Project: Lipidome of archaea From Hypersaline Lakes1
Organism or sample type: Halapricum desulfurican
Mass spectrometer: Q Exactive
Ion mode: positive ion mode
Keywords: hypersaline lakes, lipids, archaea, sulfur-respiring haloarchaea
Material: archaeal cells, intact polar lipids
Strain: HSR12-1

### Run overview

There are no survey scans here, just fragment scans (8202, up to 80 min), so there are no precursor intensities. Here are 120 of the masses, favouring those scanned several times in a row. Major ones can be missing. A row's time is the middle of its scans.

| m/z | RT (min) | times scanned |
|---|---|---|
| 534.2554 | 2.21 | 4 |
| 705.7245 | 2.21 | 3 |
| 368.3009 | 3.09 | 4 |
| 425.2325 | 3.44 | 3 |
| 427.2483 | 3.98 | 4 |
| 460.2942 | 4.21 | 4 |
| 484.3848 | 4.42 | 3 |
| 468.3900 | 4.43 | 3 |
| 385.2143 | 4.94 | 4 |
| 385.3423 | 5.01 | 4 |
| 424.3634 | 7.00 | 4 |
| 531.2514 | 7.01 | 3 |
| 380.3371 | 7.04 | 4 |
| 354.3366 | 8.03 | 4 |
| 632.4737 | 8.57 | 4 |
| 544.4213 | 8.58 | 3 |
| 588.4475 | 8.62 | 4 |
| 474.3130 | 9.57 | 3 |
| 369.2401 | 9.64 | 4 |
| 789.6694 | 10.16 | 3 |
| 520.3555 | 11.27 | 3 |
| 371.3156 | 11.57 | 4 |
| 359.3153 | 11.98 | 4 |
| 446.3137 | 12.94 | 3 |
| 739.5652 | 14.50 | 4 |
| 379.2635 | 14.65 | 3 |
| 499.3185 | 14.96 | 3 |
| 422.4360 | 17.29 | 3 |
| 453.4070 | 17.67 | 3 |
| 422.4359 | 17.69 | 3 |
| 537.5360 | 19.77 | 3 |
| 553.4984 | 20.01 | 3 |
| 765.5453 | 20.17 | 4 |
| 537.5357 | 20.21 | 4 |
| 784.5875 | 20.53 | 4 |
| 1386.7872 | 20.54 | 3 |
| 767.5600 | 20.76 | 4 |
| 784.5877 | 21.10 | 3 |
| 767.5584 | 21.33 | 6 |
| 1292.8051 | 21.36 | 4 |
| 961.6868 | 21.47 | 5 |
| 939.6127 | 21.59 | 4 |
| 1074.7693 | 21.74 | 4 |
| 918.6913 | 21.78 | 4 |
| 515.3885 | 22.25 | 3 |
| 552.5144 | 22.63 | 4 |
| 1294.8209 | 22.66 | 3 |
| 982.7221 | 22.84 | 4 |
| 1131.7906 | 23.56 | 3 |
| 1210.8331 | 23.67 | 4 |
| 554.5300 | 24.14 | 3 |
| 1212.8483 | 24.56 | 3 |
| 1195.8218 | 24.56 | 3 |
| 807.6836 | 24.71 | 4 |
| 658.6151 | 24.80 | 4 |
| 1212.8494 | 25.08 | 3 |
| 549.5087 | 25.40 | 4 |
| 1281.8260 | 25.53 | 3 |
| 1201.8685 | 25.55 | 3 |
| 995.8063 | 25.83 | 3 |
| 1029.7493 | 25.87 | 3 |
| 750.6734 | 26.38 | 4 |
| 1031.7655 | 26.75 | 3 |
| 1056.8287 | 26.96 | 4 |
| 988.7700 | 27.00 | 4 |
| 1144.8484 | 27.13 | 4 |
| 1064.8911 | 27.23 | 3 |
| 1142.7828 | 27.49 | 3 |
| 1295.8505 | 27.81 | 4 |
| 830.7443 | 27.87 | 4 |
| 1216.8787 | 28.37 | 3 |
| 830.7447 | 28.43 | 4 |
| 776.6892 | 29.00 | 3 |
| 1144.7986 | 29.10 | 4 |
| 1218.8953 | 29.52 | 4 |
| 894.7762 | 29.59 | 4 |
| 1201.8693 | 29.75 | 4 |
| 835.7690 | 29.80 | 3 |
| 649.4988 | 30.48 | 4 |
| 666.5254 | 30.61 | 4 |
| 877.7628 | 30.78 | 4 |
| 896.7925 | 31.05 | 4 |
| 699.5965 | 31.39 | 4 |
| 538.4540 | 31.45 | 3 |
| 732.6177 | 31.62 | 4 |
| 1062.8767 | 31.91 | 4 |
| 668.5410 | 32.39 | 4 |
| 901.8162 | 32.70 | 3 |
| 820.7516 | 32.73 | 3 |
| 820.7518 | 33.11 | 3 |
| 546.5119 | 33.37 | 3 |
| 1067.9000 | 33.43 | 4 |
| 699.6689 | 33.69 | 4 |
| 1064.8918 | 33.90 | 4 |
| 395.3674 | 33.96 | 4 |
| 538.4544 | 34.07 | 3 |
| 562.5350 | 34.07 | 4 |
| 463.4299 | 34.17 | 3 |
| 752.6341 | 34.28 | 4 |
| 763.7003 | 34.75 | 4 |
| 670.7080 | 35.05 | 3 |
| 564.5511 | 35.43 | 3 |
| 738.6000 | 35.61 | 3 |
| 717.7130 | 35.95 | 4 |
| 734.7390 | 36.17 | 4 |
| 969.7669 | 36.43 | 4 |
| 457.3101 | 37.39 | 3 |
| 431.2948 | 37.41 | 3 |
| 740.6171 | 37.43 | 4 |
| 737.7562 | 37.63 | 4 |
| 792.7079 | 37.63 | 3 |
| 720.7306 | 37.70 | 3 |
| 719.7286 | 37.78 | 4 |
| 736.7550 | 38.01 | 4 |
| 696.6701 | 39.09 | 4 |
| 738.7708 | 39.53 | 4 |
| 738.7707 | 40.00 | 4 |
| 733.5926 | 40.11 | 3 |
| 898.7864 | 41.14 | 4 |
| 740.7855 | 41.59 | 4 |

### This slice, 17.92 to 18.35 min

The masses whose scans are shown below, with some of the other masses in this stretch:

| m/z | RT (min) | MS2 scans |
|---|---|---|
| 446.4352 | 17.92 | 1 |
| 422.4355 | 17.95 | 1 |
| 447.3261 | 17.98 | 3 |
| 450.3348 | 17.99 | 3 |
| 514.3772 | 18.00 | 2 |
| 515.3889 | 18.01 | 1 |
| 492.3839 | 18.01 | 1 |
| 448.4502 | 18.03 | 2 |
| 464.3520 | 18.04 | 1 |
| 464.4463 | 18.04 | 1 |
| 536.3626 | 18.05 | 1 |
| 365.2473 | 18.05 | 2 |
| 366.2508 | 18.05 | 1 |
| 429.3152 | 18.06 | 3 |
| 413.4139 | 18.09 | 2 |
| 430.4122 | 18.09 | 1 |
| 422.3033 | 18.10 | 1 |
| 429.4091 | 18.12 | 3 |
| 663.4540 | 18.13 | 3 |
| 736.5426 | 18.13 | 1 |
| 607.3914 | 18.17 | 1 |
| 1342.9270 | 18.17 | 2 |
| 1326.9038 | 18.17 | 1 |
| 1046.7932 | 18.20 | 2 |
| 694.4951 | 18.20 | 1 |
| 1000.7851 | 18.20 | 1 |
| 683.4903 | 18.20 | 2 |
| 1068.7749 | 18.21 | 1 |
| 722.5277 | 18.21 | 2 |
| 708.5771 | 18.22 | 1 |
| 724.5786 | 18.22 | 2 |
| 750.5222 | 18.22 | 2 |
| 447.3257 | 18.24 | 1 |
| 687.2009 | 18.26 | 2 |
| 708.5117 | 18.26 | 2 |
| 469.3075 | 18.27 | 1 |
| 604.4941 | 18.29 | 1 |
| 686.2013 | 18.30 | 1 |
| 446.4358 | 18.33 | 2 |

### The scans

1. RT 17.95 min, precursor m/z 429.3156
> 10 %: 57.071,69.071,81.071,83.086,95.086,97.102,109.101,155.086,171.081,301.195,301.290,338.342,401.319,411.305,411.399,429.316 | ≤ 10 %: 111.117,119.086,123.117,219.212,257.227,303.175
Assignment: The ion is C31H41O+. Another ion of the same compound would help confirm this. (p = 0.92).
Peak assignments: 429.316 = C31H41O+ (precursor) | 257.227 = C19H29+ | 219.212 = C16H27+ | 171.081 = C12H11O+ | 155.086 = C12H11+ | 123.117 = C9H15+ | 119.086 = C9H11+ | 111.117 = C8H15+ | 109.101 = C8H13+ | 97.102 = C7H13+ | 95.086 = C7H11+ | 83.086 = C6H11+ | 81.071 = C6H9+ | 69.071 = C5H9+ | 57.071 = C4H9+

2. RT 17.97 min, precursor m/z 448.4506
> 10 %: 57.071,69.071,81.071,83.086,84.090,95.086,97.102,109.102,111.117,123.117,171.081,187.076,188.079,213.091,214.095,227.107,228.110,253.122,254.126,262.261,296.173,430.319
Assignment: By mass alone: 123.117 C9H15+, 111.117 C8H15+, 109.102 C8H13+, 97.102 C7H13+, 95.086 C7H11+, 83.086 C6H11+, 81.071 C6H9+.

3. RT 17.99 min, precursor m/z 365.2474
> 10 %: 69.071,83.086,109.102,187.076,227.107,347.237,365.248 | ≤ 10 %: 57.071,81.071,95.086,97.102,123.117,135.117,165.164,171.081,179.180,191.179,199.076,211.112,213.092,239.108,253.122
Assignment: Ion formula probably C25H33O2+. (p = 0.53).
Peak assignments: 365.248 = C25H33O2+ (precursor) | 239.108 = C16H15O2+ | 227.107 = C15H15O2+ | 213.092 = C14H13O2+ | 211.112 = C15H15O+ | 199.076 = C13H11O2+ | 187.076 = C12H11O2+ | 179.180 = C13H23+ | 171.081 = C12H11O+ | 165.164 = C12H21+ | 135.117 = C10H15+ | 123.117 = C9H15+ | 109.102 = C8H13+ | 97.102 = C7H13+ | 95.086 = C7H11+ | 83.086 = C6H11+ | 81.071 = C6H9+ | 69.071 = C5H9+ | 57.071 = C4H9+

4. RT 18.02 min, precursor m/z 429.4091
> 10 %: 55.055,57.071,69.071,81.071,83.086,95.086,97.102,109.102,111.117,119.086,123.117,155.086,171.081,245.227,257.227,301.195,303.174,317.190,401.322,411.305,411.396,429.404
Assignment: By mass alone: 155.086 C12H11+, 123.117 C9H15+, 119.086 C9H11+, 111.117 C8H15+, 109.102 C8H13+, 97.102 C7H13+, 95.086 C7H11+, 83.086 C6H11+, 81.071 C6H9+.

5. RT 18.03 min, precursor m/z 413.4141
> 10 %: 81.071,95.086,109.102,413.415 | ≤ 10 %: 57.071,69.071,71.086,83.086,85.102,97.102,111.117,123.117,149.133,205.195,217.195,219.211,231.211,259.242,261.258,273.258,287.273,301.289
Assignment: Ion formula probably C30H53+. (p = 0.59).
Peak assignments: 413.415 = C30H53+ (precursor) | 273.258 = C20H33+ | 261.258 = C19H33+ | 231.211 = C17H27+ | 219.211 = C16H27+ | 217.195 = C16H25+ | 205.195 = C15H25+ | 149.133 = C11H17+ | 123.117 = C9H15+ | 111.117 = C8H15+ | 109.102 = C8H13+ | 97.102 = C7H13+ | 95.086 = C7H11+ | 85.102 = C6H13+ | 83.086 = C6H11+ | 81.071 = C6H9+ | 71.086 = C5H11+ | 69.071 = C5H9+ | 57.071 = C4H9+

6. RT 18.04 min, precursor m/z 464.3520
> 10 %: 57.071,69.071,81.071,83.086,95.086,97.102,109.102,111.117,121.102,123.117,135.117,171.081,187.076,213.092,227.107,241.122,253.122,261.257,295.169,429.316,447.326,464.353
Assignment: Precursor loses NH3 to 447.326, H2O + NH3 to 429.316. By mass alone: 171.081 C12H11O+, 123.117 C9H15+, 121.102 C9H13+, 111.117 C8H15+, 109.102 C8H13+, 97.102 C7H13+, 95.086 C7H11+, 83.086 C6H11+, 81.071 C6H9+, 69.071 C5H9+. Candidate ion formulas, none certain: C23H50N3O4S+ 0.10.

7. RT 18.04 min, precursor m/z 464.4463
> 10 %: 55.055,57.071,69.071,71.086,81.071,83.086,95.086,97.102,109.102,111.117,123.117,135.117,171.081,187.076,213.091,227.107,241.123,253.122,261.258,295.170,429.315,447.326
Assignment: By mass alone: 171.081 C12H11O+, 135.117 C10H15+, 123.117 C9H15+, 111.117 C8H15+, 109.102 C8H13+, 97.102 C7H13+, 95.086 C7H11+, 83.086 C6H11+, 81.071 C6H9+, 71.086 C5H11+.

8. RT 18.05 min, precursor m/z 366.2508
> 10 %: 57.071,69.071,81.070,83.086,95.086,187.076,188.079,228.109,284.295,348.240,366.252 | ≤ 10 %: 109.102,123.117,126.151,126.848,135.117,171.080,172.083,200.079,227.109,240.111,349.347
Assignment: Precursor loses H2O to 348.240. By mass alone: 95.086 C7H11+, 83.086 C6H11+, 81.070 C6H9+, 69.071 C5H9+.

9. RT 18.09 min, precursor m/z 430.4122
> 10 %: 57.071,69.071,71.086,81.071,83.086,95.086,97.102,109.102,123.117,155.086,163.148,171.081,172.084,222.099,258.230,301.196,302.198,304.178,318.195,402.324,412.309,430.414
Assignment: By mass alone: 163.148 C12H19+, 123.117 C9H15+, 109.102 C8H13+, 97.102 C7H13+, 95.086 C7H11+, 83.086 C6H11+, 81.071 C6H9+, 69.071 C5H9+.

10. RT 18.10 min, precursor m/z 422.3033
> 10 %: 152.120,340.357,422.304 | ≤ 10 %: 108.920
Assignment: Ion formula probably C24H36N7+.

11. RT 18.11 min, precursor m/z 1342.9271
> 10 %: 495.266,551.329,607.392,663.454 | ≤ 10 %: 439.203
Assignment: The ion is C84H130NO8P2+. Another ion of the same compound would help confirm this. Much of the strong signal is not assigned to this ion.

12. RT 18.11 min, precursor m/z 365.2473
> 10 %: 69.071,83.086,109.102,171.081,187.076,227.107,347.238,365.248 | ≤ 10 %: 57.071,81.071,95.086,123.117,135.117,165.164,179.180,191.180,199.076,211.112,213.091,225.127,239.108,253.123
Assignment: Ion formula probably C25H33O2+. (p = 0.53).
Peak assignments: 365.248 = C25H33O2+ (precursor) | 347.238 = C25H31O+ (H2O lost) | 253.123 = C17H17O2+ | 239.108 = C16H15O2+ | 227.107 = C15H15O2+ | 211.112 = C15H15O+ | 199.076 = C13H11O2+ | 191.180 = C14H23+ | 187.076 = C12H11O2+ | 179.180 = C13H23+ | 171.081 = C12H11O+ | 165.164 = C12H21+ | 135.117 = C10H15+ | 123.117 = C9H15+ | 109.102 = C8H13+ | 95.086 = C7H11+ | 83.086 = C6H11+ | 81.071 = C6H9+ | 69.071 = C5H9+ | 57.071 = C4H9+

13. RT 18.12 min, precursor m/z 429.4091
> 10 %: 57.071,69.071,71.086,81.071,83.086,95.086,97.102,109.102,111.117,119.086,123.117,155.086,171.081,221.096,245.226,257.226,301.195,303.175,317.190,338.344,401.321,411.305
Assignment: The ion is C30H53O+. A better scan would help confirm this.

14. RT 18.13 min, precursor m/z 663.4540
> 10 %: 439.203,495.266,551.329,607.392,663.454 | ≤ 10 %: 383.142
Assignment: Tris(2,4-di-tert-butylphenyl)phosphate, C42H63O4P, [M+H]+, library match (level 2). SMILES CC(C)(C)c1ccc(OP(=O)(Oc2ccc(C(C)(C)C)cc2C(C)(C)C)Oc2ccc(C(C)(C)C)cc2C(C)(C)C)c(C(C)(C)C)c1.
Peak assignments: 663.454 = C42H64O4P+ (precursor) | 551.329 = C34H48O4P+ | 383.142 = C22H24O4P+

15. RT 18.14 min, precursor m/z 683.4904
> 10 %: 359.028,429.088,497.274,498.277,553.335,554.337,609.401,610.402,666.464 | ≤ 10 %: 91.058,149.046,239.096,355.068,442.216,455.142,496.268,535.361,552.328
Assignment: Likely siloxane background ion. A better scan would help confirm this. (p = 0.93)

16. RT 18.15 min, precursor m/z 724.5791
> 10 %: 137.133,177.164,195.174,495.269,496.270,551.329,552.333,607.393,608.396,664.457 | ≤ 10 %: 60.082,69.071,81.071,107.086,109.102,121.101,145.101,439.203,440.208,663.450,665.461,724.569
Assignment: By mass alone: 137.133 C10H17+, 121.101 C9H13+, 109.102 C8H13+, 81.071 C6H9+.

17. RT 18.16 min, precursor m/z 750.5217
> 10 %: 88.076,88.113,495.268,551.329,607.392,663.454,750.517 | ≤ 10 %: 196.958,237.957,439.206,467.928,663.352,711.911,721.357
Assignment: By mass alone: 88.113 C5H14N+, 88.076 C4H10NO+. Candidate ion formulas, none certain: C48H68N3O4+ 0.22.

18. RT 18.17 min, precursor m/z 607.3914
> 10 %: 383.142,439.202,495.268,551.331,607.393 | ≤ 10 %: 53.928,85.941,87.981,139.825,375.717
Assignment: Ion C38H56O4P+, likely [M+H]+ of C38H55O4P; structure open. (p = 0.86).
Ranked candidates for C38H55O4P [M+H]+: CC(C)(C)c1ccc(OP(=O)(Oc2ccc(C(C)(C)C)cc2C(C)(C)C)Oc2ccc(C(C)(C)C)cc2C(C)(C)C)cc1 (in silico): 16% | (2-tert-butylphenyl) bis(2,4-ditert-butylphenyl) phosphate, CC(C)(C)c1ccc(OP(=O)(Oc2ccccc2C(C)(C)C)Oc2ccc(C(C)(C)C)cc2C(C)(C)C)c(C(C)(C)C)c1: 4% | not listed: 80%
Peak assignments: 607.393 = C38H56O4P+ (precursor) | 551.331 = C34H48O4P+ (C4H8 lost) | 495.268 = C30H40O4P+ | 383.142 = C22H24O4P+

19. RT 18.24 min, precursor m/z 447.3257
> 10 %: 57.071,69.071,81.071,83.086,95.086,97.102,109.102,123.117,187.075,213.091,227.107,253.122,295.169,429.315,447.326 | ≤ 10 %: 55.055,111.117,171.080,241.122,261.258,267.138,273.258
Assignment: Ion C31H43O2+, likely [M+H]+ of C31H42O2; structure open. (p = 0.77).
Ranked candidates for C31H42O2 [M+H]+: CC(=CCCC(C)=CCC1=C(C)C(=O)c2ccccc2C1=O)CCC=C(C)CCCC(C)C (in silico): 12% | CC(C)=CCCC(C)=CCCC(C)=CCCC1(C)CCc2c(C)c(O)c3ccccc3c2O1: 4% | not listed: 84%
Peak assignments: 447.326 = C31H43O2+ (precursor) | 213.091 = C14H13O2+ | 187.075 = C12H11O2+ | 171.080 = C12H11O+ | 123.117 = C9H15+ | 111.117 = C8H15+ | 109.102 = C8H13+ | 97.102 = C7H13+ | 95.086 = C7H11+ | 83.086 = C6H11+ | 81.071 = C6H9+ | 69.071 = C5H9+ | 57.071 = C4H9+ | 55.055 = C4H7+

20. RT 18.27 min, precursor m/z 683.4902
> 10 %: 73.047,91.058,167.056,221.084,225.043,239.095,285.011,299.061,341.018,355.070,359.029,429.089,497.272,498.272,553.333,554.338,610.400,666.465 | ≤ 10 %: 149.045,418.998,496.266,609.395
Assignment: Likely siloxane background ion. (p = 0.95)

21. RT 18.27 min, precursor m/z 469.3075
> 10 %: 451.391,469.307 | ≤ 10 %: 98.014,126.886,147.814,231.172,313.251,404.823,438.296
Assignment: Comes out with scan 19, and together they fit one molecule, C31H42O2, as [M+H]+ there and [M+Na]+ here. That would make the ion C31H42NaO2+.

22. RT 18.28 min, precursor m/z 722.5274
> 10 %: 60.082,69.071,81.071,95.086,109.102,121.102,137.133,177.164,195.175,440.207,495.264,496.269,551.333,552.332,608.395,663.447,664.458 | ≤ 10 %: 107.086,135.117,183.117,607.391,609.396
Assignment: By mass alone: 135.117 C10H15+, 121.102 C9H13+, 109.102 C8H13+, 107.086 C8H11+, 95.086 C7H11+, 81.071 C6H9+, 69.071 C5H9+.

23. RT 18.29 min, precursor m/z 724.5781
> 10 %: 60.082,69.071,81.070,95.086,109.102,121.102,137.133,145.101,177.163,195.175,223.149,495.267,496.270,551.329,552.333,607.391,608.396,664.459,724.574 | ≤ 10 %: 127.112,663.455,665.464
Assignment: By mass alone: 121.102 C9H13+, 109.102 C8H13+, 95.086 C7H11+, 81.070 C6H9+, 69.071 C5H9+.

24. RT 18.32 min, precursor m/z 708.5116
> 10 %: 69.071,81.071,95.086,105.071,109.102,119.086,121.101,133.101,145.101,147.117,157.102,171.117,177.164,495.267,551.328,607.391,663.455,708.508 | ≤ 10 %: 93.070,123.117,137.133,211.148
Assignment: Precursor loses C2H7N to 663.455. By mass alone: 157.102 C12H13+, 133.101 C10H13+, 123.117 C9H15+, 121.101 C9H13+, 119.086 C9H11+, 109.102 C8H13+, 105.071 C8H9+, 95.086 C7H11+, 93.070 C7H9+, 81.071 C6H9+, 69.071 C5H9+.

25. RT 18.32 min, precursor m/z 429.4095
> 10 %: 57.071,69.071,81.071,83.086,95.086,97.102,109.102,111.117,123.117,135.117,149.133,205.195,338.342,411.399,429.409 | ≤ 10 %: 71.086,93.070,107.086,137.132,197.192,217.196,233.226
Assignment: The ion is C30H53O+. (p = 1.00).
Peak assignments: 429.409 = C30H53O+ (precursor) | 217.196 = C16H25+ | 205.195 = C15H25+ | 197.192 = C13H25O+ | 149.133 = C11H17+ | 135.117 = C10H15+ | 123.117 = C9H15+ | 111.117 = C8H15+ | 109.102 = C8H13+ | 107.086 = C8H11+ | 97.102 = C7H13+ | 95.086 = C7H11+ | 93.070 = C7H9+ | 83.086 = C6H11+ | 81.071 = C6H9+ | 71.086 = C5H11+ | 69.071 = C5H9+ | 57.071 = C4H9+

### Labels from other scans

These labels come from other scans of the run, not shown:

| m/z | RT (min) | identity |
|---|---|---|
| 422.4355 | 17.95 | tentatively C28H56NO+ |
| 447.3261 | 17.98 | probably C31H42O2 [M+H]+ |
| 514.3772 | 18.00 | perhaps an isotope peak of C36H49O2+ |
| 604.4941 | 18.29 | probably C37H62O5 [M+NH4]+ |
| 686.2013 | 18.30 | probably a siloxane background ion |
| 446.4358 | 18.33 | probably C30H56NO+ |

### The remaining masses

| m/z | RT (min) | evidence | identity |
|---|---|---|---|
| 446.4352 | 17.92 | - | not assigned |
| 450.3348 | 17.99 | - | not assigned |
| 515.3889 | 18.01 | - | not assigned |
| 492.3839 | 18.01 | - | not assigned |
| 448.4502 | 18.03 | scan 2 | not assigned |
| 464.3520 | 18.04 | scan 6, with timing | probably [M+NH4]+ of the molecule that gives 447.3261 (C31H42O2) |
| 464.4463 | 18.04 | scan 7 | not assigned |
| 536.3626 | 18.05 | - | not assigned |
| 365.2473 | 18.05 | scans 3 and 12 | tentatively C25H33O2+ |
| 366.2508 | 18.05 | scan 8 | not assigned |
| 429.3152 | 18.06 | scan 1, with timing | probably [M+H-H2O]+ of the molecule that gives 447.3261 (C31H42O2) |
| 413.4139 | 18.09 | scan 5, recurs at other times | tentatively C30H53+ (perhaps background, or a peak's tail) |
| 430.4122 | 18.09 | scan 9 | not assigned |
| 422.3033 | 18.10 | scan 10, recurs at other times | tentatively C24H36N7+ (perhaps background, or a peak's tail) |
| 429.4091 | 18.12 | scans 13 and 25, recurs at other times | probably C30H53O+ (perhaps background, or a peak's tail) |
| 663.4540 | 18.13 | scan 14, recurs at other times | putatively Tris(2,4-di-tert-butylphenyl)phosphate, C42H63O4P [M+H]+, usually a lab contaminant (perhaps background, or a peak's tail) |
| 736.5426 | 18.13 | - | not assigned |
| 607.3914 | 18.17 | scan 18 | probably C38H55O4P [M+H]+ |
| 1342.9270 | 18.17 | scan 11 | probably C84H130NO8P2+ (the spectrum may be mixed) |
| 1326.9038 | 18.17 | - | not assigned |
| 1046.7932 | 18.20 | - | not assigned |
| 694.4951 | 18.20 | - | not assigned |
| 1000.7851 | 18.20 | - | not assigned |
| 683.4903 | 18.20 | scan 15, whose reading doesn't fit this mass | not assigned |
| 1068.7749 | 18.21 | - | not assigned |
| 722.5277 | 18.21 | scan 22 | not assigned |
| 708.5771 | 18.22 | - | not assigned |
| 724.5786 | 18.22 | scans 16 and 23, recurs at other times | not assigned (perhaps background, or a peak's tail) |
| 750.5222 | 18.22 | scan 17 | not assigned |
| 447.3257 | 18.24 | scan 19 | probably C31H42O2 [M+H]+ |
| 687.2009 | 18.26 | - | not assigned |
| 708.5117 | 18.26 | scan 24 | not assigned |
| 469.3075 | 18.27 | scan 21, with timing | probably [M+Na]+ of the molecule that gives 447.3257 (C31H42O2) |

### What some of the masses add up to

- At 17.98 min, 3 masses probably come from one molecule, C31H42O2: 447.3261 [M+H]+, 464.3520 [M+NH4]+ and 429.3152 [M+H-H2O]+.
- At 18.24 min, 2 masses probably come from one molecule, C31H42O2: 447.3257 [M+H]+ and 469.3075 [M+Na]+.